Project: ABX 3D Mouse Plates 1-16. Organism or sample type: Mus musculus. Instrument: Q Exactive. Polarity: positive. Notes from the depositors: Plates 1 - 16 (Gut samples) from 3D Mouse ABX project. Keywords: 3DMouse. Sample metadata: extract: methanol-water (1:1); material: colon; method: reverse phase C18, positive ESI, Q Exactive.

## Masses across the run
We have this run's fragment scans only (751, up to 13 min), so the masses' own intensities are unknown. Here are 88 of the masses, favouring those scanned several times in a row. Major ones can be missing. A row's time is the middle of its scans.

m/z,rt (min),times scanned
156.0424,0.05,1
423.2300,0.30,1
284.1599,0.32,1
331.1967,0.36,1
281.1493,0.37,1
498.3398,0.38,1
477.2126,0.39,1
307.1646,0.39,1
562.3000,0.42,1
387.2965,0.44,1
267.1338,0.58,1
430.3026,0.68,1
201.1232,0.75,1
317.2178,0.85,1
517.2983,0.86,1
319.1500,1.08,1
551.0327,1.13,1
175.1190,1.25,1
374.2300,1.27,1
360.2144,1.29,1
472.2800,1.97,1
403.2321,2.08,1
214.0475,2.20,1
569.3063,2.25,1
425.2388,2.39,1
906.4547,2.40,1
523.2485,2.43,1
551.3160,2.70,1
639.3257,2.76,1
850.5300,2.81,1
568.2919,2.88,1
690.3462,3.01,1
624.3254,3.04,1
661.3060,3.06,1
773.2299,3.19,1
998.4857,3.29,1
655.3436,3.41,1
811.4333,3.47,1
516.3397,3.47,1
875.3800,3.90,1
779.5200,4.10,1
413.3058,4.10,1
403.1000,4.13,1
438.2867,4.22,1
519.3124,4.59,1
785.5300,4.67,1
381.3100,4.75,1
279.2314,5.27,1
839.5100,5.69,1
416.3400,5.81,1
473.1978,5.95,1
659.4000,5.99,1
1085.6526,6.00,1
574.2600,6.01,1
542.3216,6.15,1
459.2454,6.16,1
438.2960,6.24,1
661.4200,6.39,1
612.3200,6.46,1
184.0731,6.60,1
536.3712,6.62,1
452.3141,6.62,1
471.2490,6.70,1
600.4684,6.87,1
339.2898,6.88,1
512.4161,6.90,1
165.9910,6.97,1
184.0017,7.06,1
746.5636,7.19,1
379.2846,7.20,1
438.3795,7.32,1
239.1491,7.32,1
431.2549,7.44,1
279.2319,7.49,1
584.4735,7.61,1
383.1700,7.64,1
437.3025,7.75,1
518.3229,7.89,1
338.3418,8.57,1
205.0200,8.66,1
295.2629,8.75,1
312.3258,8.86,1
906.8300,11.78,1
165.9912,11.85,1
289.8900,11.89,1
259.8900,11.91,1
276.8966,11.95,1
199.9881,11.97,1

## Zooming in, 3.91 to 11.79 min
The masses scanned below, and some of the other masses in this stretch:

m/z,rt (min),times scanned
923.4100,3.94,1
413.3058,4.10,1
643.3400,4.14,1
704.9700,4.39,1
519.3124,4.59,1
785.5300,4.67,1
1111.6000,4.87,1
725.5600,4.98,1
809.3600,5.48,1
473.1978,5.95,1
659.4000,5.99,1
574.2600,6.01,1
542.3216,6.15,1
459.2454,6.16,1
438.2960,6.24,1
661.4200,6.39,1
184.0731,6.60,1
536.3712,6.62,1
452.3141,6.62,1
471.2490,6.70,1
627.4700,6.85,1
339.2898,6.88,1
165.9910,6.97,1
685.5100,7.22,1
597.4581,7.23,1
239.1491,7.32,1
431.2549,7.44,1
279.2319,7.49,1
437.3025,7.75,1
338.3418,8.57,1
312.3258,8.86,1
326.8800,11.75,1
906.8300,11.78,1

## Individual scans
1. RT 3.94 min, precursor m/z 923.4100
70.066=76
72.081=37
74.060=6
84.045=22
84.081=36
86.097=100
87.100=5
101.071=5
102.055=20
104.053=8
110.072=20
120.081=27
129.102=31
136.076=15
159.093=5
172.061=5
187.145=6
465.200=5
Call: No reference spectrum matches. No formula scored well. Low-mass fragments fit 136.076 C8H10NO+, 129.102 C6H13N2O+, 120.081 C8H10N+, 110.072 C5H8N3+, 102.055 C4H8NO2+, 86.097 C5H12N+, 84.081 C5H10N+, 84.045 C4H6NO+, 74.060 C3H8NO+, 72.081 C4H10N+, 70.066 C4H8N+. Possible markers: 120.081 (phenylalanine immonium), 110.072 (histidine immonium), 86.097 (leucine or isoleucine immonium).

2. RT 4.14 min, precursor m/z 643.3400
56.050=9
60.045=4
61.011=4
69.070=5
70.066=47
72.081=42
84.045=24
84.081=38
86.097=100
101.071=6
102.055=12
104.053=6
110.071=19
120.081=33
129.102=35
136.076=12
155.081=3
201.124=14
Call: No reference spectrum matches. No formula scored well. Low-mass fragments fit 136.076 C8H10NO+, 129.102 C6H13N2O+, 120.081 C8H10N+, 110.071 C5H8N3+, 102.055 C4H8NO2+, 101.071 C4H9N2O+, 86.097 C5H12N+, 84.081 C5H10N+, 84.045 C4H6NO+, 72.081 C4H10N+, 70.066 C4H8N+, 56.050 C3H6N+. Possible markers: 120.081 (phenylalanine immonium), 110.071 (histidine immonium), 86.097 (leucine or isoleucine immonium).

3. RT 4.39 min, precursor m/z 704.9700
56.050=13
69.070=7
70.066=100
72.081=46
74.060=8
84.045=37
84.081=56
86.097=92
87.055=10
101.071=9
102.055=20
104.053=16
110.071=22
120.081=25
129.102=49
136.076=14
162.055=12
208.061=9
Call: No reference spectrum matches. No formula scored well. Low-mass fragments fit 136.076 C8H10NO+, 129.102 C6H13N2O+, 120.081 C8H10N+, 110.071 C5H8N3+, 102.055 C4H8NO2+, 101.071 C4H9N2O+, 87.055 C3H7N2O+, 86.097 C5H12N+, 84.081 C5H10N+, 84.045 C4H6NO+, 74.060 C3H8NO+, 72.081 C4H10N+, 70.066 C4H8N+, 69.070 C5H9+, 56.050 C3H6N+. Possible markers: 120.081 (phenylalanine immonium), 110.071 (histidine immonium), 86.097 (leucine or isoleucine immonium).

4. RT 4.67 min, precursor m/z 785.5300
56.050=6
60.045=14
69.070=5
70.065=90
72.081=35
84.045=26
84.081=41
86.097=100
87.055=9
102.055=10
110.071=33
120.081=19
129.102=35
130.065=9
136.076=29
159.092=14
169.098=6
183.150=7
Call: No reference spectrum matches. No formula scored well. Low-mass fragments fit 169.098 C8H13N2O2+, 159.092 C10H11N2+, 136.076 C8H10NO+, 130.065 C9H8N+, 129.102 C6H13N2O+, 120.081 C8H10N+, 110.071 C5H8N3+, 102.055 C4H8NO2+, 87.055 C3H7N2O+, 86.097 C5H12N+, 84.081 C5H10N+, 84.045 C4H6NO+, 72.081 C4H10N+, 70.065 C4H8N+, 69.070 C5H9+, 60.045 C2H6NO+, 56.050 C3H6N+. Possible markers: 136.076 (tyrosine immonium), 120.081 (phenylalanine immonium), 110.071 (histidine immonium).

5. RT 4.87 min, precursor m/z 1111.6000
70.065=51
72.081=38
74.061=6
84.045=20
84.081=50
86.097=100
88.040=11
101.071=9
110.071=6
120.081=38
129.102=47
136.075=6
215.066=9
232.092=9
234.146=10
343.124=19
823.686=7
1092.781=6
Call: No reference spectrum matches. No formula scored well. Low-mass fragments fit 129.102 C6H13N2O+, 120.081 C8H10N+, 110.071 C5H8N3+, 101.071 C4H9N2O+, 88.040 C3H6NO2+, 86.097 C5H12N+, 84.081 C5H10N+, 84.045 C4H6NO+, 74.061 C3H8NO+, 72.081 C4H10N+, 70.065 C4H8N+. Possible markers: 120.081 (phenylalanine immonium), 86.097 (leucine or isoleucine immonium), 84.081 (lysine or pipecolate immonium).

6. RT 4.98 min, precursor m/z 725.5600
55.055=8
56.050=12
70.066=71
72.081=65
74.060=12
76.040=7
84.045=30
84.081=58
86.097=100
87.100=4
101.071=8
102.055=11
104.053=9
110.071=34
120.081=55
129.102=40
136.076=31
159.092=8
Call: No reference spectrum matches. No formula scored well. Low-mass fragments fit 159.092 C10H11N2+, 136.076 C8H10NO+, 129.102 C6H13N2O+, 120.081 C8H10N+, 110.071 C5H8N3+, 102.055 C4H8NO2+, 101.071 C4H9N2O+, 86.097 C5H12N+, 84.081 C5H10N+, 84.045 C4H6NO+, 76.040 C2H6NO2+, 74.060 C3H8NO+, 72.081 C4H10N+, 70.066 C4H8N+, 56.050 C3H6N+, 55.055 C4H7+. Possible markers: 136.076 (tyrosine immonium), 120.081 (phenylalanine immonium), 110.071 (histidine immonium).

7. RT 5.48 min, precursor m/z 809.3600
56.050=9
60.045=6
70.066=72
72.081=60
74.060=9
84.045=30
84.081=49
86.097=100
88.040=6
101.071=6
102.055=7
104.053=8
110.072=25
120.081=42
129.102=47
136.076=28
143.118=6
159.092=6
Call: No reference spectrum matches. No formula scored well. Low-mass fragments fit 159.092 C10H11N2+, 136.076 C8H10NO+, 129.102 C6H13N2O+, 120.081 C8H10N+, 110.072 C5H8N3+, 102.055 C4H8NO2+, 101.071 C4H9N2O+, 88.040 C3H6NO2+, 86.097 C5H12N+, 84.081 C5H10N+, 84.045 C4H6NO+, 74.060 C3H8NO+, 72.081 C4H10N+, 70.066 C4H8N+, 60.045 C2H6NO+, 56.050 C3H6N+. Possible markers: 136.076 (tyrosine immonium), 120.081 (phenylalanine immonium), 110.072 (histidine immonium).

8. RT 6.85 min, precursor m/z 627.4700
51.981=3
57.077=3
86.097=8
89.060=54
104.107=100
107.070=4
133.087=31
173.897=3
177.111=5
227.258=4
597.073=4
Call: Ion formula probably C32H67O11+. This ion alone may not settle the call. Much of the strong signal is not assigned to this ion.

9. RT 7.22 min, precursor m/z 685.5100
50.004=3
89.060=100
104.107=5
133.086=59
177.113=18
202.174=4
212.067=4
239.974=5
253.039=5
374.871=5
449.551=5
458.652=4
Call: Ion formula probably C35H73O12+. This ion alone may not settle the call.
Annotated peaks: 89.060: C4H9O2+ | 133.086: C6H13O3+ | 177.113: C8H17O4+

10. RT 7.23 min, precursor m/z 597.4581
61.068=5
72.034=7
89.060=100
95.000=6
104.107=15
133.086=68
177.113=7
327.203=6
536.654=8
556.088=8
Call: C31H65O10+; most likely C31H64O10 as [M+H]+. No structure assigned.
Chance of each structure for C31H64O10 [M+H]+: CCCCCCCCCCCCCOCCOCCOCCOCCOCCOCCOCCOCCOCCO: 0.15 | something else: 0.85
Annotated peaks: 89.060: C4H9O2+ | 133.086: C6H13O3+ | 177.113: C8H17O4+ | 327.203: C14H31O8+

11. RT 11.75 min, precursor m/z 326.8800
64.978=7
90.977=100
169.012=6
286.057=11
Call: Likely inorganic or metal-containing ion.

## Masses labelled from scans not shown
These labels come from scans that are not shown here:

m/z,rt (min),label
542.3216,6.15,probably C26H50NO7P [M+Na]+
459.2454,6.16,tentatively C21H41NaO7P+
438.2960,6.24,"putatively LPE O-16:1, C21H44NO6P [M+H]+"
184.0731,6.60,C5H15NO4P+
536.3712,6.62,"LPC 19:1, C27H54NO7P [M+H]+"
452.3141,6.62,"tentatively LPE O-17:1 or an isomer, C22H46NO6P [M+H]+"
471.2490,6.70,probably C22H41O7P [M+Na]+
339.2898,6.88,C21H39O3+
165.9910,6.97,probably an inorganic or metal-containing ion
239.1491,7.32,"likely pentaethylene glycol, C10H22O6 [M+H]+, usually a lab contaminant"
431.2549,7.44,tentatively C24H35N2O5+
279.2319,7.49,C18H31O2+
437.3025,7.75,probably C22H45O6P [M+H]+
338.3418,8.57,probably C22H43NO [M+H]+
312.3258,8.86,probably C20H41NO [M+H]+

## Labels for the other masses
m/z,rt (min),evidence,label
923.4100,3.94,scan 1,unknown
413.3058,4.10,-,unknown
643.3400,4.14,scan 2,unknown
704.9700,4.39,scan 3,unknown
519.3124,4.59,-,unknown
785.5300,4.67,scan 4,unknown
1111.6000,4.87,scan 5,unknown
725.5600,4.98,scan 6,unknown
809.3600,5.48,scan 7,unknown
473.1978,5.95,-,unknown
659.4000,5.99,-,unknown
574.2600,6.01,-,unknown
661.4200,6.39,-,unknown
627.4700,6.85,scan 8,tentatively C32H67O11+ (the spectrum may be mixed)
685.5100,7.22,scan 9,tentatively C35H73O12+
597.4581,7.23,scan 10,probably C31H64O10 [M+H]+
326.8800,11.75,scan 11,probably an inorganic or metal-containing ion
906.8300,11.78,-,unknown